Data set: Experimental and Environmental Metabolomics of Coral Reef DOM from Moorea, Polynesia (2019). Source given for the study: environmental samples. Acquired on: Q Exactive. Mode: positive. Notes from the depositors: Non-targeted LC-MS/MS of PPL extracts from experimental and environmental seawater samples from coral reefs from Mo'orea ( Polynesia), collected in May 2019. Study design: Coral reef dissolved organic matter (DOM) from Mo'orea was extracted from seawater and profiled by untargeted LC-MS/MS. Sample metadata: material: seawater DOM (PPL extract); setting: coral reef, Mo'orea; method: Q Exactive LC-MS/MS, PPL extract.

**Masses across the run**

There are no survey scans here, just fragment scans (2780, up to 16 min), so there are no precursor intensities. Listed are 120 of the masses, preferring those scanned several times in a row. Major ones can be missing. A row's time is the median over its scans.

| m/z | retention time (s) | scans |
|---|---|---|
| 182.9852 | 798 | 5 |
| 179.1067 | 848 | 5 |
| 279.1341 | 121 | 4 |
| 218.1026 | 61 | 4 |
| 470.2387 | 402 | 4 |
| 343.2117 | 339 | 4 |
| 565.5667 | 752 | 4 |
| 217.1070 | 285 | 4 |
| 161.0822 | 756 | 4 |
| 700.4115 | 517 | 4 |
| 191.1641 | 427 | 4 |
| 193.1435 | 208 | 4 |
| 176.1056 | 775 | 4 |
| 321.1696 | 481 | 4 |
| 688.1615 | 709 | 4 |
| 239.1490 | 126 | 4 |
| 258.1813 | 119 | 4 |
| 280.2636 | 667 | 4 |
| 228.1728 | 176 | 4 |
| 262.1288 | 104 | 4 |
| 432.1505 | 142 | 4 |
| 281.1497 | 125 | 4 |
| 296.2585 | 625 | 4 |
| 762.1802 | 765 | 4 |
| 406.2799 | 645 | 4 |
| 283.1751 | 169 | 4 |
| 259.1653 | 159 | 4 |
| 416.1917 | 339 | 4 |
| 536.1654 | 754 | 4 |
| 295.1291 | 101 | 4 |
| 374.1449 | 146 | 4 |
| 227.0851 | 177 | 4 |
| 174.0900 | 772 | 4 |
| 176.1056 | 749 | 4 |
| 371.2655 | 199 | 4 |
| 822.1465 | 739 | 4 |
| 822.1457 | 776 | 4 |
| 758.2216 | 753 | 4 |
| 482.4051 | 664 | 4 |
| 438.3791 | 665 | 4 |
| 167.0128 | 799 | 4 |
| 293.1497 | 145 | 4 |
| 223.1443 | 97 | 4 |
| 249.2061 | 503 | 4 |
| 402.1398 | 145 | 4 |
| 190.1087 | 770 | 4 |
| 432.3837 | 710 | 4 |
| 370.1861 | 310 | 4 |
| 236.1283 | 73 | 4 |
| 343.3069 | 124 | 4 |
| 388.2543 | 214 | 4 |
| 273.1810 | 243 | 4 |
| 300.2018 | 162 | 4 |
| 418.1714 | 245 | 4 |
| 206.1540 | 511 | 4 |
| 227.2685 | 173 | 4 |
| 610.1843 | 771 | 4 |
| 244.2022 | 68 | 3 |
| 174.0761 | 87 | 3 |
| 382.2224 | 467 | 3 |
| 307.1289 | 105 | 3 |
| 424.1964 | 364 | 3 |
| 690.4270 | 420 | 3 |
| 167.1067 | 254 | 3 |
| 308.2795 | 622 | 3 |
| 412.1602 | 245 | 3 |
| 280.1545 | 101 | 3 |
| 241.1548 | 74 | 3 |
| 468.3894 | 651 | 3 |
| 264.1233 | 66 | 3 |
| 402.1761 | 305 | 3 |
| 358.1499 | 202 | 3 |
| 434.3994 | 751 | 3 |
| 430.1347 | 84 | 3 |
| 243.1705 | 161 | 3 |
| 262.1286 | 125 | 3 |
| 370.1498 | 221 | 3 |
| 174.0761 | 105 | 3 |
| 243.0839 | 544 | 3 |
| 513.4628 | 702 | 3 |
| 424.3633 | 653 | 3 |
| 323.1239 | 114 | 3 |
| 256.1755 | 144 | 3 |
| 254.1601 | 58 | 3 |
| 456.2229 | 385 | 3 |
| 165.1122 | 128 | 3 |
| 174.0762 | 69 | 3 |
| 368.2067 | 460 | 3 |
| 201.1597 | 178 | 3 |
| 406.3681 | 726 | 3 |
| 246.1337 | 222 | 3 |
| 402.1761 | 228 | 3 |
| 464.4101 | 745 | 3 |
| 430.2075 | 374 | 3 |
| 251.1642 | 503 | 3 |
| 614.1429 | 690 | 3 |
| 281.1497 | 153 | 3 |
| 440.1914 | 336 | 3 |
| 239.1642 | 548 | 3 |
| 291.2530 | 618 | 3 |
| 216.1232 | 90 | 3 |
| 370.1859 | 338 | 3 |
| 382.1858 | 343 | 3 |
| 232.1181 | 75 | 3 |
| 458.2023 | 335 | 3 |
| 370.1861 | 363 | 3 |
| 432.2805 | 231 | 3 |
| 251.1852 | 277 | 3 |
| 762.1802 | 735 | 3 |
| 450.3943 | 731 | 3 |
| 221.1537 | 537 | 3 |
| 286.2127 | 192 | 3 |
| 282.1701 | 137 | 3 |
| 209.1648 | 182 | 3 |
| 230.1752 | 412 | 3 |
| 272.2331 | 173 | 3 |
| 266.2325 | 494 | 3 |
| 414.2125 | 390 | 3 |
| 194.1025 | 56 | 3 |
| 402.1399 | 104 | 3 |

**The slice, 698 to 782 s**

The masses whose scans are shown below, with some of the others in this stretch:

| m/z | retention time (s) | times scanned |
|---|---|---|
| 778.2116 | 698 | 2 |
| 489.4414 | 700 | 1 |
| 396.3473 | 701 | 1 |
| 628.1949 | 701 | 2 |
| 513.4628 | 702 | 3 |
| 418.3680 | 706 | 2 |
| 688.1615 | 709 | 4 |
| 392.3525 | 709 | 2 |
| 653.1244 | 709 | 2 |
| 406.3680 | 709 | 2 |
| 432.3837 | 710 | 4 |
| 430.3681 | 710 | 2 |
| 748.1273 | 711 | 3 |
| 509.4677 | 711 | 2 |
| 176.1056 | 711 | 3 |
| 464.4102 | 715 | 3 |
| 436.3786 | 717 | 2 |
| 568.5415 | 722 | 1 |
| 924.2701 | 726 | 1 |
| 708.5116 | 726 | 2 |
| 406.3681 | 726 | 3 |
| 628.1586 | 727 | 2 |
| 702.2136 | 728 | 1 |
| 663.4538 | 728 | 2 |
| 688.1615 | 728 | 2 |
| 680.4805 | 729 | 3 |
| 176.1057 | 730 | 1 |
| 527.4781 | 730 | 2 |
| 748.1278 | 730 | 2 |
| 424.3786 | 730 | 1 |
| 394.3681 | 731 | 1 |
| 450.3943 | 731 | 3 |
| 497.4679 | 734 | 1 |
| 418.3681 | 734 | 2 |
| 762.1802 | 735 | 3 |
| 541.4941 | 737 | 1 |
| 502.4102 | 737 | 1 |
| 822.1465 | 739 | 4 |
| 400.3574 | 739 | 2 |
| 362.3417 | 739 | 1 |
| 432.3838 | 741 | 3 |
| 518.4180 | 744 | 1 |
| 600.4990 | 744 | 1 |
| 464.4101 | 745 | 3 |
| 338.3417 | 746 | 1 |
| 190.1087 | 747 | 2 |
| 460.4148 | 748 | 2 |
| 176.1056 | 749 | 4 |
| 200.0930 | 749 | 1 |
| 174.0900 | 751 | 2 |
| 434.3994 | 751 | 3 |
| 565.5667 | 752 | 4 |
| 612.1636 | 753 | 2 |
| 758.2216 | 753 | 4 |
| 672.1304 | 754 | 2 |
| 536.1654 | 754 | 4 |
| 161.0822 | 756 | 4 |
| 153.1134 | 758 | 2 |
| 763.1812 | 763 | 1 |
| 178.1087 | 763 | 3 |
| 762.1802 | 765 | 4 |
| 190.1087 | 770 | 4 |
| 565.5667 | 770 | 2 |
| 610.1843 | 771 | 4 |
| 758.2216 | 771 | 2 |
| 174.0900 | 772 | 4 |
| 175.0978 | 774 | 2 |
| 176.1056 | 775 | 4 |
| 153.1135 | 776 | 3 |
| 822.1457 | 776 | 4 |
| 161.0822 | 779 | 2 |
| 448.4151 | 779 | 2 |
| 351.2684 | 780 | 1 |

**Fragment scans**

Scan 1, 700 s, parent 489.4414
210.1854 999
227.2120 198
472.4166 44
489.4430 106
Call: Likely formula C31H56N2O2 ([M+H]+, ion C31H57N2O2+).
Assigned peaks: 210.1854 C13H24NO+; 227.2120 C13H27N2O+; 472.4166 C31H54NO2+ (loss of NH3); 489.4430 precursor

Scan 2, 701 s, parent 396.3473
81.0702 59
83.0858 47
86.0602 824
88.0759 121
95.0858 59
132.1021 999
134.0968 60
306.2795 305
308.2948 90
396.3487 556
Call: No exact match. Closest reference: FA 18:1 amide of gamma-aminobutyric acid ([M+H]+ 368.3159), shifted by +28.0313 (+C2H4). Ion C24H46NO3+, neutral C24H45NO3. Treat the relationship as a lead only.
Assigned peaks: 81.0702 C6H9+; 83.0858 C6H11+; 86.0602 C4H8NO+; 95.0858 C7H11+; 132.1021 C6H14NO2+; 396.3487 precursor

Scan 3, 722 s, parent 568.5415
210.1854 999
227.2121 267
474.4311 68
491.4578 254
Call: Tentative formulas, best first: C34H70N3O3+, score 0.56. If right, neutral C34H69N3O3, [M+H]+. If C34H70N3O3+: fragments: 491.4578 C31H59N2O2+, 227.2121 C13H27N2O+, 210.1854 C13H24NO+. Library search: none.

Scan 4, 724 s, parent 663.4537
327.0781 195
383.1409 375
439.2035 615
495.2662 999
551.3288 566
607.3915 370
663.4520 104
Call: Neutral formula C42H63O4P ([M+H]+); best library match Tris(2,4-di-tert-butylphenyl)phosphate, SMILES CC(C)(C)c1ccc(OP(=O)(Oc2ccc(C(C)(C)C)cc2C(C)(C)C)Oc2ccc(C(C)(C)C)cc2C(C)(C)C)c(C(C)(C)C)c1. Class: Organic phosphoric acids and derivatives.
Assigned peaks: 383.1409 C22H24O4P+; 439.2035 C26H32O4P+; 495.2662 C30H40O4P+; 551.3288 C34H48O4P+; 607.3915 C38H56O4P+ (loss of C4H8); 663.4520 precursor

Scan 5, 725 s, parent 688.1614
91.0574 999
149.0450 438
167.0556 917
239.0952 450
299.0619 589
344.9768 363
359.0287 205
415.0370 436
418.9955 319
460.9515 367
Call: Likely siloxane background ion.

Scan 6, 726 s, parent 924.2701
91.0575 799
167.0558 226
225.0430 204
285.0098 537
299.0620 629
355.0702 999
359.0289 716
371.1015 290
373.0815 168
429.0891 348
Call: Likely siloxane background ion.

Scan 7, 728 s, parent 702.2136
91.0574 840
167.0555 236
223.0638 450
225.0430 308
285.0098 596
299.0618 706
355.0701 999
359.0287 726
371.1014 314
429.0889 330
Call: Likely siloxane background ion.

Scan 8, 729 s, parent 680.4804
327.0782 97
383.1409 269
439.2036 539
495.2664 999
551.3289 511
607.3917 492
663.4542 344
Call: Comes out with scan 4, and the two masses fit one molecule, C42H63O4P, as [M+H]+ there and [M+NH4]+ here. Likely Tris(2,4-di-tert-butylphenyl)phosphate, CC(C)(C)c1ccc(OP(=O)(Oc2ccc(C(C)(C)C)cc2C(C)(C)C)Oc2ccc(C(C)(C)C)cc2C(C)(C)C)c(C(C)(C)C)c1 (C42H63O4P, [M+NH4]+). Likely class: Organic phosphoric acids and derivatives.
Structure candidates for C42H63O4P [M+NH4]+, most likely first: 0.84 Tris(2,4-di-tert-butylphenyl)phosphate, CC(C)(C)c1ccc(OP(=O)(Oc2ccc(C(C)(C)C)cc2C(C)(C)C)Oc2ccc(C(C)(C)C)cc2C(C)(C)C)c(C(C)(C)C)c1; 0.16 not listed
Assigned peaks: 327.0782 C18H16O4P+; 383.1409 C22H24O4P+; 439.2036 C26H32O4P+; 495.2664 C30H40O4P+; 551.3289 C34H48O4P+; 607.3917 C38H56O4P+ (loss of C4H11N); 663.4542 C42H64O4P+ (loss of NH3)

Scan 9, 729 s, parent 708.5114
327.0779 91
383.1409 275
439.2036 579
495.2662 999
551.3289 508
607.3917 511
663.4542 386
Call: Neutral losses: C2H7N to 663.4542. Tentative formulas, best first: C44H71NO4P+, score 0.15. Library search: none.

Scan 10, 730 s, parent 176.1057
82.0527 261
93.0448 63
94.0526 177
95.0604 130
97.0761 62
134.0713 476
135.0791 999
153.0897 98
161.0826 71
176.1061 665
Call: Low-mass fragments fit 161.0826 C8H9N4+, 134.0713 C7H8N3+. No confident formula. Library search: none.

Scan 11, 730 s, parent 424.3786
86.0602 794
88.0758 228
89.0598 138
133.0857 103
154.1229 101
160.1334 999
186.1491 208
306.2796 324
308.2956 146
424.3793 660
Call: Likely formula C26H49NO3 ([M+H]+, ion C26H50NO3+).
Assigned peaks: 86.0602 C4H8NO+; 88.0758 C4H10NO+; 154.1229 C9H16NO+; 160.1334 C8H18NO2+; 186.1491 C10H20NO2+; 306.2796 C20H36NO+; 308.2956 C20H38NO+; 424.3793 precursor

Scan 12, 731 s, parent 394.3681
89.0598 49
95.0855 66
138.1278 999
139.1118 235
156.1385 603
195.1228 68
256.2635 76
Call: The ion is C25H48NO2+.
Assigned peaks: 95.0855 C7H11+; 138.1278 C9H16N+; 139.1118 C9H15O+; 156.1385 C9H18NO+; 256.2635 C16H34NO+

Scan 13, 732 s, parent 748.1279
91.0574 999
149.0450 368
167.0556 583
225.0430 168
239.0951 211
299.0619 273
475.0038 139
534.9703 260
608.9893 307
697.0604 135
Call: Likely siloxane background ion.

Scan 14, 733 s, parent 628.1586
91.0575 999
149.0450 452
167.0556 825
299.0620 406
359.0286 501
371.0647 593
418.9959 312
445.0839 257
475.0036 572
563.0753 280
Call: Likely siloxane background ion.

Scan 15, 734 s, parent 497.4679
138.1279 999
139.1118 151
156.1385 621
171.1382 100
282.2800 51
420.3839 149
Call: Formula C30H60N2O3 ([M+H]+), rings plus double bonds: 2. No structure assigned.
Assigned peaks: 138.1279 C9H16N+; 139.1118 C9H15O+; 156.1385 C9H18NO+; 171.1382 C10H19O2+; 282.2800 C18H36NO+; 420.3839 C27H50NO2+

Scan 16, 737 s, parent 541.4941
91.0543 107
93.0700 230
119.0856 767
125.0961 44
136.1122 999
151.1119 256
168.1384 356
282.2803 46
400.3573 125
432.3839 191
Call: Tentative formulas, best first: C32H65N2O4+, score 0.60. If C32H65N2O4+: assigned ions: 282.2803 C18H36NO+, 168.1384 C10H18NO+, 151.1119 C10H15O+, 136.1122 C9H14N+, 125.0961 C8H13O+, 119.0856 C9H11+, 93.0700 C7H9+, 91.0543 C7H7+. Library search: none.

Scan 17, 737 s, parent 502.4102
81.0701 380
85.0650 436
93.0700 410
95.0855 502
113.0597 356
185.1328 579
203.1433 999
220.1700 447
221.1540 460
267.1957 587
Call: The ion is C28H56NO6+. A better scan would help confirm this.
Assigned peaks: 81.0701 C6H9+; 85.0650 C5H9O+; 93.0700 C7H9+; 95.0855 C7H11+; 113.0597 C6H9O2+; 185.1328 C14H17+; 203.1433 C14H19O+; 220.1700 C14H22NO+; 221.1540 C14H21O2+; 267.1957 C16H27O3+

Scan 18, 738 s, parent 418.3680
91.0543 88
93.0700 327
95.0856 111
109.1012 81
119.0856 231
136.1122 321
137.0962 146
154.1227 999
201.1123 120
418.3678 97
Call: Ion formula probably C27H48NO2+.
Assigned peaks: 91.0543 C7H7+; 93.0700 C7H9+; 95.0856 C7H11+; 109.1012 C8H13+; 119.0856 C9H11+; 136.1122 C9H14N+; 137.0962 C9H13O+; 154.1227 C9H16NO+; 418.3678 precursor

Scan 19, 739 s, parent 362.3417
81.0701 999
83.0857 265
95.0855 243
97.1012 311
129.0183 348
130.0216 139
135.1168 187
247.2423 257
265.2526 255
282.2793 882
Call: Likely formula C24H43NO ([M+H]+, ion C24H44NO+).
Assigned peaks: 81.0701 C6H9+; 83.0857 C6H11+; 95.0855 C7H11+; 97.1012 C7H13+; 135.1168 C10H15+; 247.2423 C18H31+; 265.2526 C18H33O+ (loss of C6H11N); 282.2793 C18H36NO+ (loss of C6H8)

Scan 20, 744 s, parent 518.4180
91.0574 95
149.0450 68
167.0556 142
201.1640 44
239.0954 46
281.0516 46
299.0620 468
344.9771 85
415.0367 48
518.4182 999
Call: Likely siloxane background ion.

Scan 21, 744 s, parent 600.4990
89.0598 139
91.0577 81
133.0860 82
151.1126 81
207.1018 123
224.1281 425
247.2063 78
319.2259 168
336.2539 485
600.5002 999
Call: The ion is C38H66NO4+.
Assigned peaks: 151.1126 C10H15O+; 207.1018 C12H15O3+; 224.1281 C12H18NO3+; 247.2063 C17H27O+; 336.2539 C20H34NO3+; 600.5002 precursor

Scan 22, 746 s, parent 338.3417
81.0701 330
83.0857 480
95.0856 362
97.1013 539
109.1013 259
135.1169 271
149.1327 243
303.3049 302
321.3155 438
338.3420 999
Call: Likely formula C22H43NO ([M+H]+, ion C22H44NO+). Likely class: Fatty Acyls.
Assigned peaks: 81.0701 C6H9+; 83.0857 C6H11+; 95.0856 C7H11+; 97.1013 C7H13+; 109.1013 C8H13+; 135.1169 C10H15+; 149.1327 C11H17+; 303.3049 C22H39+ (loss of H2O + NH3); 321.3155 C22H41O+ (loss of NH3); 338.3420 precursor

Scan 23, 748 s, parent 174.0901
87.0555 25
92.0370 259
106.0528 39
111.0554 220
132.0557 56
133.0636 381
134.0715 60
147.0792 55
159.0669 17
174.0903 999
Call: Neutral losses: HCN to 147.0792. Low-mass fragments fit 134.0715 C7H8N3+, 132.0557 C7H6N3+. No confident formula. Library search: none.

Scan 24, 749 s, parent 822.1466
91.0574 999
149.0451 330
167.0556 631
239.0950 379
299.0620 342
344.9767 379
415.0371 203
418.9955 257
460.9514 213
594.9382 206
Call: Likely siloxane background ion. A better scan would help confirm this.

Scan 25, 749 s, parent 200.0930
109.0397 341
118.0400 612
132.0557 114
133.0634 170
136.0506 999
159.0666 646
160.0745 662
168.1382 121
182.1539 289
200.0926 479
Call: The ion is C10H10N5+.
Assigned peaks: 118.0400 C6H4N3+ (loss of C4H6N2); 132.0557 C7H6N3+ (loss of C3H4N2); 133.0634 C7H7N3+•; 159.0666 C8H7N4+ (loss of C2H3N); 160.0745 C8H8N4+•; 200.0926 precursor

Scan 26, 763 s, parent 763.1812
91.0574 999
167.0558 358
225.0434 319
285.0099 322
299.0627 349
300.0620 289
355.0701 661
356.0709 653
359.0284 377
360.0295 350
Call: No confident formula. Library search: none.

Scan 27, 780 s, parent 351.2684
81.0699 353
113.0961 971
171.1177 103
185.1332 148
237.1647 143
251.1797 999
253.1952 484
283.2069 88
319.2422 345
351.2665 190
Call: Neutral losses: CH4O to 319.2422. Tentative formulas, best first: C25H35O+, score 0.67. If C25H35O+: peaks explained: 319.2422 C24H31+, 253.1952 C19H25+, 251.1797 C19H23+, 237.1647 C18H21+, 185.1332 C14H17+, 171.1177 C13H15+, 113.0961 C7H13O+, 81.0699 C6H9+. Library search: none.

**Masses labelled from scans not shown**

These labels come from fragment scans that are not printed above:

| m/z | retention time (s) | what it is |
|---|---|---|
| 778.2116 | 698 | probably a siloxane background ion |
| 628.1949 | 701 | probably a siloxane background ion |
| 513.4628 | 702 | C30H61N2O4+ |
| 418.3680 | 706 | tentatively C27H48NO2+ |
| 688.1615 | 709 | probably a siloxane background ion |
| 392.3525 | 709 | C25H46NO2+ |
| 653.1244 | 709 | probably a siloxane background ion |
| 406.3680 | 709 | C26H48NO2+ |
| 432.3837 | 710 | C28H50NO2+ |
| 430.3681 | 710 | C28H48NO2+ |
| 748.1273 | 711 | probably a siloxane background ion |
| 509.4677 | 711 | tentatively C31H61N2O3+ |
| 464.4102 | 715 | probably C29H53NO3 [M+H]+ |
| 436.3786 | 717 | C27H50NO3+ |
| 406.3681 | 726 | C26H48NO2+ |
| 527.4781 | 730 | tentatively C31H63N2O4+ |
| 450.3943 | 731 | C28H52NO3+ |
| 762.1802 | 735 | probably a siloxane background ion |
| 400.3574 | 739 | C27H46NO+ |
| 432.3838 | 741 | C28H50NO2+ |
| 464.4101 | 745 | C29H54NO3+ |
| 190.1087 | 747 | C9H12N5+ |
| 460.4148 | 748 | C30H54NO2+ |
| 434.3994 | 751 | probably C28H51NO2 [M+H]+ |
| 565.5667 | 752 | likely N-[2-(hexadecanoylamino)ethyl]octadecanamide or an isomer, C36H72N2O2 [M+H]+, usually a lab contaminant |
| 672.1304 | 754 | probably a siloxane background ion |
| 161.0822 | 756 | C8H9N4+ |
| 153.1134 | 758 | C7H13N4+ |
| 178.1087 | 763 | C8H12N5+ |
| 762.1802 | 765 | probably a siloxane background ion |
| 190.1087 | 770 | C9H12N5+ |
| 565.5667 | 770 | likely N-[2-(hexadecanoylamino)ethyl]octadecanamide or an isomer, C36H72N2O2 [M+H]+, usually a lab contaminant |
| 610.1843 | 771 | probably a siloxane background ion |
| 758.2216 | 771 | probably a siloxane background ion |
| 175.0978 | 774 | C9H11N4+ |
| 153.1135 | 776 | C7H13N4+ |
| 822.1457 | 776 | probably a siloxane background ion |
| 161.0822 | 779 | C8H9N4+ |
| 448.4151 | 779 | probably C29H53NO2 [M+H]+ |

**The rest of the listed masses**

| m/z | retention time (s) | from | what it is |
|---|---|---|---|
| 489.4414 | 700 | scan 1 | probably C31H56N2O2 [M+H]+ |
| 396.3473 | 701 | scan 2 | probably C24H45NO3 [M+H]+ |
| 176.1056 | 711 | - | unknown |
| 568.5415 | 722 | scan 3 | unknown |
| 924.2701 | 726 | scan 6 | probably a siloxane background ion |
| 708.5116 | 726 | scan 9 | unknown |
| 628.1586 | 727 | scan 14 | probably a siloxane background ion |
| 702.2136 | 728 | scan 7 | probably a siloxane background ion |
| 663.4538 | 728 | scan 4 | putatively Tris(2,4-di-tert-butylphenyl)phosphate, C42H63O4P [M+H]+, usually a lab contaminant |
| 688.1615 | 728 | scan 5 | probably a siloxane background ion |
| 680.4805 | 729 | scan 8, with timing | probably [M+NH4]+ of the molecule that gives 663.4538 (putatively Tris(2,4-di-tert-butylphenyl)phosphate), usually a lab contaminant |
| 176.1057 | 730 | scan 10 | unknown |
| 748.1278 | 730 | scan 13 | probably a siloxane background ion |
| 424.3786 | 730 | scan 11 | probably C26H49NO3 [M+H]+ |
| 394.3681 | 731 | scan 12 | C25H48NO2+ |
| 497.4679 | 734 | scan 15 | probably C30H60N2O3 [M+H]+ |
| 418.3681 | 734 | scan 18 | tentatively C27H48NO2+ |
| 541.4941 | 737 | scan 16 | unknown |
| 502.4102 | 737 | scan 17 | probably C28H56NO6+ |
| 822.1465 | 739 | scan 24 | probably a siloxane background ion |
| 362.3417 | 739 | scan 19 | probably C24H43NO [M+H]+ |
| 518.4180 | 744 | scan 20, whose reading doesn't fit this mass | unknown |
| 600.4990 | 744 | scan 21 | C38H66NO4+ |
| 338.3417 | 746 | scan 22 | probably C22H43NO [M+H]+ |
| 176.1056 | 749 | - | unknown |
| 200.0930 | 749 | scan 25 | C10H10N5+ |
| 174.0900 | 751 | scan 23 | unknown |
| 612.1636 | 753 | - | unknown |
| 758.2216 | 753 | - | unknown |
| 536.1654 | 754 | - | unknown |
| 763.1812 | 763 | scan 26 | unknown |
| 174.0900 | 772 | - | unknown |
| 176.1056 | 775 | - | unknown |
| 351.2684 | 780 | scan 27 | unknown |

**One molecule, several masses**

- At 728 s, 2 masses probably come from one molecule, putatively Tris(2,4-di-tert-butylphenyl)phosphate (C42H63O4P), usually a lab contaminant: 663.4538 [M+H]+ and 680.4805 [M+NH4]+.